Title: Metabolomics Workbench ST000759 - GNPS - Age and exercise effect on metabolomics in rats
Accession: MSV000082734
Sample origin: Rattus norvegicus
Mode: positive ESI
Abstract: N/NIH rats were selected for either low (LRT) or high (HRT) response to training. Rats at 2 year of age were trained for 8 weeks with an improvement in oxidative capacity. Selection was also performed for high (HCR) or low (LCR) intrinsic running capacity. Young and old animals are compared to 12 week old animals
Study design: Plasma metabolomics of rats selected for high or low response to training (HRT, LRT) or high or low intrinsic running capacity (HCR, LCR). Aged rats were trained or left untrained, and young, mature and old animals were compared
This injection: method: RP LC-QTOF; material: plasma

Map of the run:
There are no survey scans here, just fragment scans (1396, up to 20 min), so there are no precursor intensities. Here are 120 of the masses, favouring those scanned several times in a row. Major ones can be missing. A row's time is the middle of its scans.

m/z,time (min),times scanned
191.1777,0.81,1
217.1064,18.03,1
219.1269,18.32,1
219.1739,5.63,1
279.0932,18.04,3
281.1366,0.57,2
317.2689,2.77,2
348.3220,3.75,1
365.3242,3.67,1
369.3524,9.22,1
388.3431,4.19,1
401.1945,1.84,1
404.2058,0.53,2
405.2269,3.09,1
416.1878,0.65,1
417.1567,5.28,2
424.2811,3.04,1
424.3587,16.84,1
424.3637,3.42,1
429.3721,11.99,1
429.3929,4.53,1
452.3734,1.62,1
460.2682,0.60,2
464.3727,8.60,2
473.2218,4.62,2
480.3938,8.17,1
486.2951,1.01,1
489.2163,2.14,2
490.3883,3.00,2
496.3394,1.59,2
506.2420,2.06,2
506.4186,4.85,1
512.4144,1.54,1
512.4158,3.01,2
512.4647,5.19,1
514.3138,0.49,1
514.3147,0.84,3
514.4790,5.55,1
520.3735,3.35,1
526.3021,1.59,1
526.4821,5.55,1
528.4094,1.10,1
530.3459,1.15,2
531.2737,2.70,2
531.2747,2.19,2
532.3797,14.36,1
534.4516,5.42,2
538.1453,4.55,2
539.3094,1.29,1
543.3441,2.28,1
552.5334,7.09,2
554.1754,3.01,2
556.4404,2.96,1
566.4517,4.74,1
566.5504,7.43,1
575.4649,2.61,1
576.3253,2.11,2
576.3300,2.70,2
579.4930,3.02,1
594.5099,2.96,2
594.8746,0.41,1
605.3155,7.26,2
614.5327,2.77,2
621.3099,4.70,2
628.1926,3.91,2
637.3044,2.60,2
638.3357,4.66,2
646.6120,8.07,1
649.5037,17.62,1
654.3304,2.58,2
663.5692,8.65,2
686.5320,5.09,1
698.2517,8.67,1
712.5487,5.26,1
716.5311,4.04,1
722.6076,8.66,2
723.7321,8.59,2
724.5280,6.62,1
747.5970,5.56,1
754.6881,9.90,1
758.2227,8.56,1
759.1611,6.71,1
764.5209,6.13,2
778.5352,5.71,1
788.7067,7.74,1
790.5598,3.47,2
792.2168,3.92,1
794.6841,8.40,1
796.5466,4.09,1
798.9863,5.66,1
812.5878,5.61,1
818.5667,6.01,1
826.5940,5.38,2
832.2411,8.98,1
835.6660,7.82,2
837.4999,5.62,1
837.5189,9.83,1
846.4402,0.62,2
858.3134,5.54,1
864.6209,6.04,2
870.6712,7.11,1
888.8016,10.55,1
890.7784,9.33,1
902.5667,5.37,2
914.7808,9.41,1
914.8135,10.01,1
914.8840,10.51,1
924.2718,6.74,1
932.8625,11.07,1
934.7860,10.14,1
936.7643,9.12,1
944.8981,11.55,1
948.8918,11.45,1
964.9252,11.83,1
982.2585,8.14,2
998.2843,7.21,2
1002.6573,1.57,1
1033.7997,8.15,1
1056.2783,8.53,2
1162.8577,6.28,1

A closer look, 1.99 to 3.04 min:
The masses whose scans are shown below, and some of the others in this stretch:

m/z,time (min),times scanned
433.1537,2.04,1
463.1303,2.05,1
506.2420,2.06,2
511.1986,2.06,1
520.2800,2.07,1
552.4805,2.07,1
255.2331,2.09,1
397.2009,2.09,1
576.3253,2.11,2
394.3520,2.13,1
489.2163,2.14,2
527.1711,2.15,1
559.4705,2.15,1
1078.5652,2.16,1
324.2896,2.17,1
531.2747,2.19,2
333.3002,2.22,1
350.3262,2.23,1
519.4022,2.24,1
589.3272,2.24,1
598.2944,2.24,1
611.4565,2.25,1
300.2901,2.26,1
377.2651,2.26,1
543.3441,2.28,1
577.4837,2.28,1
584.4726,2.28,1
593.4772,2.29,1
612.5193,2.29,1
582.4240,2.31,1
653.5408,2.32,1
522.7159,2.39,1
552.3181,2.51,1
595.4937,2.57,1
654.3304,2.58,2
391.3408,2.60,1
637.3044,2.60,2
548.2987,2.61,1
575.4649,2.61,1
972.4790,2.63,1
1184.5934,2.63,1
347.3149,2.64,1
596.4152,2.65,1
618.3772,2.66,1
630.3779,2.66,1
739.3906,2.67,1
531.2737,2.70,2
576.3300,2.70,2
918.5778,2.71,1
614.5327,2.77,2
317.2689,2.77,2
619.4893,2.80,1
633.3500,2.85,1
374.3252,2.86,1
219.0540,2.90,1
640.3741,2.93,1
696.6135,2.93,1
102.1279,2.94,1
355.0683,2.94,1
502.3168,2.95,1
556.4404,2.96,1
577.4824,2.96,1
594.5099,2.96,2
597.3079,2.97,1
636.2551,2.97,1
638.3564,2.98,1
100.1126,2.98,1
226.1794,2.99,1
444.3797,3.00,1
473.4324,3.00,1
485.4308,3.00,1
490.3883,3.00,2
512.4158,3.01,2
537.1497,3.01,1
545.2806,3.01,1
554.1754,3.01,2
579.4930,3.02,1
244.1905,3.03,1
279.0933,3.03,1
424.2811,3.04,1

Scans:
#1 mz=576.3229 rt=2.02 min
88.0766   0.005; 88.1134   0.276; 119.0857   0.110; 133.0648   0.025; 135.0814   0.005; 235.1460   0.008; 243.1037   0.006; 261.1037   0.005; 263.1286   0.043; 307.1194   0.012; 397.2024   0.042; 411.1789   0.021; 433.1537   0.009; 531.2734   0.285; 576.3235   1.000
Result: Fragments with one fitting formula: 119.0857 C9H11+, 88.1134 C5H14N+. No confident formula. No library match.

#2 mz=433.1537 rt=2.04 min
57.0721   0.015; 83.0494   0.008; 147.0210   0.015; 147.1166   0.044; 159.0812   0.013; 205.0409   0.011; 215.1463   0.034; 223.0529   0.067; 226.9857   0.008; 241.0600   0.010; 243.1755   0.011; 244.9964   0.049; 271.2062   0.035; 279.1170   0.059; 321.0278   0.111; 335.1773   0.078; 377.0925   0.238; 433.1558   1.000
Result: Losses from the precursor: C4H8 to 377.0925, H3PO4 to 335.1773. Fragments with one fitting formula: 147.1166 C11H15+. Ranked ion formulas (unconfirmed): C24H27NaO4P+, score 0.10. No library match.

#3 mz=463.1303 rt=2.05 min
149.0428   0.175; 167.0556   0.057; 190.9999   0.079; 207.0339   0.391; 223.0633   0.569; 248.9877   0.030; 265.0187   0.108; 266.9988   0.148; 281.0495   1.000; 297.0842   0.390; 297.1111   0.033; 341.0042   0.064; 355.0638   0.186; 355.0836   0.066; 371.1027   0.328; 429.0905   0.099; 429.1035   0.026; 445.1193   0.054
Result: Reads as siloxane background ion. Estimated probability 0.95.

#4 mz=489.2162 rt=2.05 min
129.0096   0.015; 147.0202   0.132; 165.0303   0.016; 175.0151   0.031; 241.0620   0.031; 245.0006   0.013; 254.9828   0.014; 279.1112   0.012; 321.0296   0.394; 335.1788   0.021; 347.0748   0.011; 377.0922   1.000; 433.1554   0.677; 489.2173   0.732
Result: Ion formula probably C23H39O7P2+. Another ion of the same compound would help confirm this. Estimated probability 0.66.
Fragment ions:
147.0202 C5H8O3P+
321.0296 C11H15O7P2+ (C12H24 lost)
377.0922 C15H23O7P2+ (C8H16 lost)
433.1554 C19H31O7P2+ (C4H8 lost)
489.2173 precursor

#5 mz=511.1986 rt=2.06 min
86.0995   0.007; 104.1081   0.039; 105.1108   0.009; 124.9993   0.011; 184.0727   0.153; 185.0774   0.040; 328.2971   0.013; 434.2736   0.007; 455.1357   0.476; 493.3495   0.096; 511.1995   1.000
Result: Losses from the precursor: C4H8 to 455.1357. Fragments with one fitting formula: 104.1081 C5H14NO+. No confident formula. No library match.

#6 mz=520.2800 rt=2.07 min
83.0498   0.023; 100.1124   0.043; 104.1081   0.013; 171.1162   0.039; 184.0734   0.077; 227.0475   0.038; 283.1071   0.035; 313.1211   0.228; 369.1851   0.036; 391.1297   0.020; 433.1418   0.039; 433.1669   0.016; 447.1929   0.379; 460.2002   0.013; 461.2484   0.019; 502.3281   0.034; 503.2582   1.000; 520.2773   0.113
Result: Ranked ion formulas (unconfirmed): C28H43NO6P+, score 0.12. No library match.

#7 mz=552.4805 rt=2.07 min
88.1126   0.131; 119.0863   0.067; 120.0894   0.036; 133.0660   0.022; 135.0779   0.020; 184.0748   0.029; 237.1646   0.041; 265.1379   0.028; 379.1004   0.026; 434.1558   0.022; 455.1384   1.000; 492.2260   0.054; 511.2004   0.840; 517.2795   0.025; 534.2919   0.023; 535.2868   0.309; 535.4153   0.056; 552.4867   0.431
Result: Fragments with one fitting formula: 119.0863 C9H11+, 88.1126 C5H14N+. No confident formula. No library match.

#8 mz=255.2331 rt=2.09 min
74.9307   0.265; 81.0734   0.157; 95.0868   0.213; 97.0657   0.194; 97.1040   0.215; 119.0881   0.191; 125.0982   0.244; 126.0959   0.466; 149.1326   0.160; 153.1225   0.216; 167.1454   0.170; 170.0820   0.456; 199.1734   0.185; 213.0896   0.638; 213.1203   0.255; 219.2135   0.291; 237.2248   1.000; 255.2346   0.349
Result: Ion formula probably C16H31O2+.

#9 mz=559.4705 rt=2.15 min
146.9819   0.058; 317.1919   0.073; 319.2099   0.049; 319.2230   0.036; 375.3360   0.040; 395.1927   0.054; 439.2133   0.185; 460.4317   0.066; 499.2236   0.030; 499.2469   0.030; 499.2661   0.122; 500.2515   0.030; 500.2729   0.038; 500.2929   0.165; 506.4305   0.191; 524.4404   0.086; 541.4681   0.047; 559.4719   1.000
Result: No confident formula. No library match.

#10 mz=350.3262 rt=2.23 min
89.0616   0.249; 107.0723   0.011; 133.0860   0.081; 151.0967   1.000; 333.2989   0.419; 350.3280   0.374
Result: [M+NH4]+ of C19H40O4; a weak lead is 2-[2-(2-tridecoxyethoxy)ethoxy]ethanol, CCCCCCCCCCCCCOCCOCCOCCO or something close to it. Estimated probability 0.51. Likely class: Organooxygen compounds.
Fragment ions:
151.0967 C6H15O4+ (C13H29N lost)
333.2989 C19H41O4+ (NH3 lost)
350.3280 precursor

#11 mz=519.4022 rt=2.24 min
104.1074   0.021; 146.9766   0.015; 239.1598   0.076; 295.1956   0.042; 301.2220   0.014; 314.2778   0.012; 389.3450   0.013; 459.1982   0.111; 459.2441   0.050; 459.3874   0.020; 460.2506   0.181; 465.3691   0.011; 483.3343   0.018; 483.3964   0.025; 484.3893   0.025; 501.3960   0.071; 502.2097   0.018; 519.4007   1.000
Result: Losses from the precursor: H2O to 501.3960. Fragments with one fitting formula: 104.1074 C5H14NO+. No confident formula. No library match.

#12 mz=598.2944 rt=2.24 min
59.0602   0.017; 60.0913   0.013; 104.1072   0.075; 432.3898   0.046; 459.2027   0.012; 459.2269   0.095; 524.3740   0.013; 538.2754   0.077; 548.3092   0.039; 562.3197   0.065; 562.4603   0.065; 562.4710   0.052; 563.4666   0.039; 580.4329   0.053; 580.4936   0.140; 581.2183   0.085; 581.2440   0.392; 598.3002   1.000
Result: Losses from the precursor: HCl to 562.3197, C2H4O2 to 538.2754. Fragments with one fitting formula: 104.1072 C5H14NO+. No confident formula. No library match.

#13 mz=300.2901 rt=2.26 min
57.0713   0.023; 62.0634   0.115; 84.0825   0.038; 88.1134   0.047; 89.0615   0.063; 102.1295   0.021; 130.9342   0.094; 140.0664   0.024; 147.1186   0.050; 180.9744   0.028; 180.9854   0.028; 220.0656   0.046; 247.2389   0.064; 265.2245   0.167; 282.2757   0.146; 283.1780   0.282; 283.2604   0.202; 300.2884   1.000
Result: The ion is C18H38NO2+. This scan alone may not settle the call.

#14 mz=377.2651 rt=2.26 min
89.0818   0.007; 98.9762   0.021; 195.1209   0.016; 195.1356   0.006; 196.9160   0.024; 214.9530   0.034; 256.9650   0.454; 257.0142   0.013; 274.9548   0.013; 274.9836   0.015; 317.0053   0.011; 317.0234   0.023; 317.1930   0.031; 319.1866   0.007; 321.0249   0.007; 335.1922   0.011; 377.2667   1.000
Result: Appears at about the same time as scan 10, and the two masses fit one molecule, C19H40O4, as [M+NH4]+ there and [M+2Na-H]+ here. Without that clue: Ion formula probably C21H38NaO4+. Another ion of the same compound would help confirm this.

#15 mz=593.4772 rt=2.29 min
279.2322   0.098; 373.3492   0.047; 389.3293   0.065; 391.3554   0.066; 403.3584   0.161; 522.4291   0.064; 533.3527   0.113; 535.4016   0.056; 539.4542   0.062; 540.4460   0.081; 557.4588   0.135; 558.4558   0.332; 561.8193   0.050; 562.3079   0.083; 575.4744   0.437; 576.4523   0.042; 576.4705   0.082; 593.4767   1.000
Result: The ion is C36H65O6+.

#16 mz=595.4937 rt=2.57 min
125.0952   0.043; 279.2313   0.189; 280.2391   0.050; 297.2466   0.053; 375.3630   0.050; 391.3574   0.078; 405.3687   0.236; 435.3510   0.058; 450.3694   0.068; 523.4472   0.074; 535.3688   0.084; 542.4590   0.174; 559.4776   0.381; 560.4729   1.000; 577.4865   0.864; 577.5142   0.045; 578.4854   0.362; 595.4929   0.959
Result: Ion formula probably C36H67O6+. This spectrum alone may not be enough to confirm it.

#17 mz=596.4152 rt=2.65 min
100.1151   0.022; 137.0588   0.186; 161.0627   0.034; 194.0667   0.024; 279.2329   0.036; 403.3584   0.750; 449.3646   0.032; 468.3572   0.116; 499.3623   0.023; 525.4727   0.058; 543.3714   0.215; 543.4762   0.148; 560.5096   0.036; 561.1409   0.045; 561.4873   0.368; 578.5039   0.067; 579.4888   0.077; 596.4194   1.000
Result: C33H58NO8+; most likely C33H54O8 as [M+NH4]+. No structure assigned. Estimated probability 0.96.
Fragment ions:
279.2329 C18H31O2+
403.3584 C27H47O2+ (C6H11NO6 lost)
449.3646 C28H49O4+ (C5H9NO4 lost)
468.3572 C23H50NO8+ (C10H8 lost)
543.3714 C33H51O6+ (2 H2O + NH3 lost)
596.4194 precursor

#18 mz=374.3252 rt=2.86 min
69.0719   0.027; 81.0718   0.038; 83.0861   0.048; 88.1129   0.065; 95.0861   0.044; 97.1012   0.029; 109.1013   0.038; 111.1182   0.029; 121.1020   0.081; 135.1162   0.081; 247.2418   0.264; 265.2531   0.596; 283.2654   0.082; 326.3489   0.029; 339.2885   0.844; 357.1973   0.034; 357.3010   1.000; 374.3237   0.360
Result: The ion is C21H44NO4+. Estimated probability 1.00. Likely class: Glycerolipids.
Fragment ions:
83.0861 C6H11+
95.0861 C7H11+
121.1020 C9H13+
135.1162 C10H15+
247.2418 C18H31+
265.2531 C18H33O+
283.2654 C18H35O2+ (C3H9NO2 lost)
339.2885 C21H39O3+ (H2O + NH3 lost)
357.3010 C21H41O4+ (NH3 lost)
374.3237 precursor

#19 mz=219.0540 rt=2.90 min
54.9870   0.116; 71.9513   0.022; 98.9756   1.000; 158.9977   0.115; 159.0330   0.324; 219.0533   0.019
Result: Reads as metal adduct ion. Estimated probability 0.60.

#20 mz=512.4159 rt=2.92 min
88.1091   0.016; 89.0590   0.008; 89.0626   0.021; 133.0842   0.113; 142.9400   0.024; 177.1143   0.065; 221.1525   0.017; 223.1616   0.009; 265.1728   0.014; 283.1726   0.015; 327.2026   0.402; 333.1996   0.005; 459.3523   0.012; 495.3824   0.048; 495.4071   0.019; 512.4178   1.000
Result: Ion formula probably C26H58NO8+. This spectrum alone may not be enough to confirm it. Estimated probability 0.62.
Fragment ions:
177.1143 C11H15NO+•
327.2026 C14H31O8+ (C12H27N lost)
512.4178 precursor
Chance of each structure for C26H54O8 [M+NH4]+:
Dodecylheptaglycol, CCCCCCCCCCCCOCCOCCOCCOCCOCCOCCOCCO, p=0.33
none of these, p=0.67

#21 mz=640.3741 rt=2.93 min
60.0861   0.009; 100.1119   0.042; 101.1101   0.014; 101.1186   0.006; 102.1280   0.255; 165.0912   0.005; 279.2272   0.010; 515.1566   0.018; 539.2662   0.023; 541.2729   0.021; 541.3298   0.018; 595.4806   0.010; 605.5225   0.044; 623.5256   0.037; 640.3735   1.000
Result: Fragments with one fitting formula: 102.1280 C6H16N+, 100.1119 C6H14N+. No confident formula. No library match.

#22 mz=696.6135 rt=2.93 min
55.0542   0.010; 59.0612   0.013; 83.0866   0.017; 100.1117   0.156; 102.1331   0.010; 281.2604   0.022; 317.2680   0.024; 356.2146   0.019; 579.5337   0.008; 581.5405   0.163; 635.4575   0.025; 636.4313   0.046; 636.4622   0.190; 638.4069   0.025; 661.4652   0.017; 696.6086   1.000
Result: Fragments with one fitting formula: 100.1117 C6H14N+, 83.0866 C6H11+, 59.0612 C2H7N2+, 55.0542 C4H7+. No confident formula. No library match.

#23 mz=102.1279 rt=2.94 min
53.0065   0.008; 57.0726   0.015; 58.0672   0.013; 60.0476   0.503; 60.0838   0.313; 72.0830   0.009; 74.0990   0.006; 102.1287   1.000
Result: Ion formula probably C6H16N+.

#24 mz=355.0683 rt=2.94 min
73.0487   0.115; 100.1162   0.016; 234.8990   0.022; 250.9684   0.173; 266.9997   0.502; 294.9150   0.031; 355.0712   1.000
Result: Reads as siloxane background ion. Estimated probability 0.95.

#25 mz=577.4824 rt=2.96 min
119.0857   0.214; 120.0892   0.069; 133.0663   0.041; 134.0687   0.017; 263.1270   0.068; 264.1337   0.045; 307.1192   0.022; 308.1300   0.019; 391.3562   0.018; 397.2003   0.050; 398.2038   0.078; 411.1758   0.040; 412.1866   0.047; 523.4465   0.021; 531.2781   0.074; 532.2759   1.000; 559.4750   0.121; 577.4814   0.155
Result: Losses from the precursor: H2O to 559.4750. Fragments with one fitting formula: 119.0857 C9H11+. No confident formula. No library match.

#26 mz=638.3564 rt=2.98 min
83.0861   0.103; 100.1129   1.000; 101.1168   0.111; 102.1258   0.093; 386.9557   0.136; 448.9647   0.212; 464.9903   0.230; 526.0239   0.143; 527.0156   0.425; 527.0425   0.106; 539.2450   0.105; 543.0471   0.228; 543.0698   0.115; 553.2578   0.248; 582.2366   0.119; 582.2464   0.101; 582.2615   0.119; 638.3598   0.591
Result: Fragments with one fitting formula: 100.1129 C6H14N+, 83.0861 C6H11+. No confident formula. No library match.

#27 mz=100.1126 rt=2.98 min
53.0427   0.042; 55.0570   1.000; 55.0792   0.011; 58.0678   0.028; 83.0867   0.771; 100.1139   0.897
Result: Losses from the precursor: NH3 to 83.0867. Fragments with one fitting formula: 83.0867 C6H11+. No confident formula. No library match.

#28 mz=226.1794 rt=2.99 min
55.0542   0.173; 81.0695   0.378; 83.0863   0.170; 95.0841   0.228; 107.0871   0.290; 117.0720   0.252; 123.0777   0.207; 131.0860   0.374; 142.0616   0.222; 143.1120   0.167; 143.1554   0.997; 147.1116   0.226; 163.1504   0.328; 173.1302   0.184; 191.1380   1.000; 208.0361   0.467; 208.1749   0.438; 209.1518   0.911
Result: Fragments with one fitting formula: 83.0863 C6H11+, 81.0695 C6H9+, 55.0542 C4H7+. No confident formula. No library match.

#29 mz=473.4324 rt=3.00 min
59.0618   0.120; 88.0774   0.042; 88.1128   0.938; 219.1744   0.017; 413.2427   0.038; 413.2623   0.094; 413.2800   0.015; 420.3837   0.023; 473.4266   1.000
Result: Fragments with one fitting formula: 88.1128 C5H14N+. Ranked ion formulas (unconfirmed): C27H57N2O4+, score 0.14. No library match.

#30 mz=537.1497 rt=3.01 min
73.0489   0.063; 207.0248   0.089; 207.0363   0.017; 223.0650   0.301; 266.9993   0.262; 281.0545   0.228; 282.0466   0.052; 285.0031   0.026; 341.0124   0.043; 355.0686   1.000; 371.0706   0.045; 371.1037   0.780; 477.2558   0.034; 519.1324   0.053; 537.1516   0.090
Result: Ranked ion formulas (unconfirmed): C23H31NaO11P+, score 0.14. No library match.

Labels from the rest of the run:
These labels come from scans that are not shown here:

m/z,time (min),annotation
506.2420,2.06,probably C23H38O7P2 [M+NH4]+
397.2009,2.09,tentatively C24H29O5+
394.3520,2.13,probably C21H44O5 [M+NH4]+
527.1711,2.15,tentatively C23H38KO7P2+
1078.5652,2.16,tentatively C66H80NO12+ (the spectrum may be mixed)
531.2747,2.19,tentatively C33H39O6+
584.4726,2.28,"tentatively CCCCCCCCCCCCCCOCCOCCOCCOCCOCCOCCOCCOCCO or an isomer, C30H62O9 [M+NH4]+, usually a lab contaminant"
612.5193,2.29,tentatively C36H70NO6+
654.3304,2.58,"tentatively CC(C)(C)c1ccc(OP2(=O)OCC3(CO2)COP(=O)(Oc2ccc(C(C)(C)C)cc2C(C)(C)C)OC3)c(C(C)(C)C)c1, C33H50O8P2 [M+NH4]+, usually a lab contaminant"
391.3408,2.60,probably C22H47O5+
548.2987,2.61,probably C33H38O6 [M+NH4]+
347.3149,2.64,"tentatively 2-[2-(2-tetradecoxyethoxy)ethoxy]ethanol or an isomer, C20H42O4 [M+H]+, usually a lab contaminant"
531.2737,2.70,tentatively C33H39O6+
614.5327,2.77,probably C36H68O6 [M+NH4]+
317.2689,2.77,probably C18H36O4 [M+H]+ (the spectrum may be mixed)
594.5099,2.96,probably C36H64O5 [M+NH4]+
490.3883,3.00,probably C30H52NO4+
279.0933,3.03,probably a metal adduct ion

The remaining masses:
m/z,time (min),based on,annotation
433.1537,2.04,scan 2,unlabelled
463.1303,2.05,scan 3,probably a siloxane background ion
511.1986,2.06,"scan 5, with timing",probably [M+Na]+ of the molecule that gives 506.2420 (C23H38O7P2)
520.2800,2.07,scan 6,unlabelled
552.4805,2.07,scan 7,unlabelled
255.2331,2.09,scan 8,tentatively C16H31O2+
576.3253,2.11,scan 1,unlabelled
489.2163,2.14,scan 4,tentatively C23H39O7P2+
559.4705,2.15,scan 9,unlabelled
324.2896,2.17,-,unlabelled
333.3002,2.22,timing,"probably [M+H]+ of the molecule that gives 350.3262 (tentatively 2-[2-(2-tridecoxyethoxy)ethoxy]ethanol or an isomer), usually a lab contaminant"
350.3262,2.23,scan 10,"tentatively 2-[2-(2-tridecoxyethoxy)ethoxy]ethanol or an isomer, C19H40O4 [M+NH4]+, usually a lab contaminant"
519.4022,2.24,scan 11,unlabelled
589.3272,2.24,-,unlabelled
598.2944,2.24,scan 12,unlabelled
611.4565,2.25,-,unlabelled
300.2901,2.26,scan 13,probably C18H38NO2+
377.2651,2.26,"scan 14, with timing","tentatively C21H38NaO4+, though it may just be [M+2Na-H]+ of the molecule that gives 350.3262 (tentatively 2-[2-(2-tridecoxyethoxy)ethoxy]ethanol or an isomer), usually a lab contaminant"
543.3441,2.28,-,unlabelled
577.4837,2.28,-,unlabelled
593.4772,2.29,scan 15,probably C36H65O6+
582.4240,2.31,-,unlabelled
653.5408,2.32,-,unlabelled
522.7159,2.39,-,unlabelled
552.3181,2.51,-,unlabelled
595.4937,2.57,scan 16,tentatively C36H67O6+
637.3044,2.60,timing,"probably [M+H]+ of the molecule that gives 654.3304 (C33H50O8P2), usually a lab contaminant"
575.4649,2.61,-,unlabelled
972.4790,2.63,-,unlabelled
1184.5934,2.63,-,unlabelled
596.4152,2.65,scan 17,probably C33H54O8 [M+NH4]+
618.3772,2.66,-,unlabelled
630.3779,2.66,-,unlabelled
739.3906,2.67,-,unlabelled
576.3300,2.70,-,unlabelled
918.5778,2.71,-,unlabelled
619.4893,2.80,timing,probably [M+Na]+ of the molecule that gives 614.5327 (C36H68O6)
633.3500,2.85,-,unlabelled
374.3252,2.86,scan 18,C21H44NO4+
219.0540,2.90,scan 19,probably a metal adduct ion
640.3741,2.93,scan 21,unlabelled
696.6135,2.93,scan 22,unlabelled
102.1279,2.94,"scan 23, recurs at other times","tentatively C6H16N+ (perhaps background, or a peak's tail)"
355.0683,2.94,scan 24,probably a siloxane background ion
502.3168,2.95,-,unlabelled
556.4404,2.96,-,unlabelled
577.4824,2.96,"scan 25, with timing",probably [M+H]+ of the molecule that gives 594.5099 (C36H64O5)
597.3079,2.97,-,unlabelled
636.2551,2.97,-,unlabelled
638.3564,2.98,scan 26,unlabelled
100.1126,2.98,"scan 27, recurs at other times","unlabelled (perhaps background, or a peak's tail)"
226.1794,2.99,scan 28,unlabelled
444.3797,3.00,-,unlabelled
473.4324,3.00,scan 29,unlabelled
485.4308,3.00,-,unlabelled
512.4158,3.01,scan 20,tentatively C26H58NO8+
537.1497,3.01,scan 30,unlabelled
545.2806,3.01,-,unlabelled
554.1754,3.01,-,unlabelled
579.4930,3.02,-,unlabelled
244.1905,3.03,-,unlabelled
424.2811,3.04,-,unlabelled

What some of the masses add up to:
- At 2.06 min, 2 masses probably come from one molecule, C23H38O7P2: 506.2420 [M+NH4]+ and 511.1986 [M+Na]+.
- At 2.23 min, 2 masses probably come from one molecule, tentatively 2-[2-(2-tridecoxyethoxy)ethoxy]ethanol or an isomer (C19H40O4), usually a lab contaminant: 350.3262 [M+NH4]+ and 333.3002 [M+H]+.
- At 2.58 min, 2 masses probably come from one molecule, tentatively CC(C)(C)c1ccc(OP2(=O)OCC3(CO2)COP(=O)(Oc2ccc(C(C)(C)C)cc2C(C)(C)C)OC3)c(C(C)(C)C)c1 (C33H50O8P2), usually a lab contaminant: 654.3304 [M+NH4]+ and 637.3044 [M+H]+.
- At 2.77 min, 2 masses probably come from one molecule, C36H68O6: 614.5327 [M+NH4]+ and 619.4893 [M+Na]+.
- At 2.96 min, 2 masses probably come from one molecule, C36H64O5: 594.5099 [M+NH4]+ and 577.4824 [M+H]+.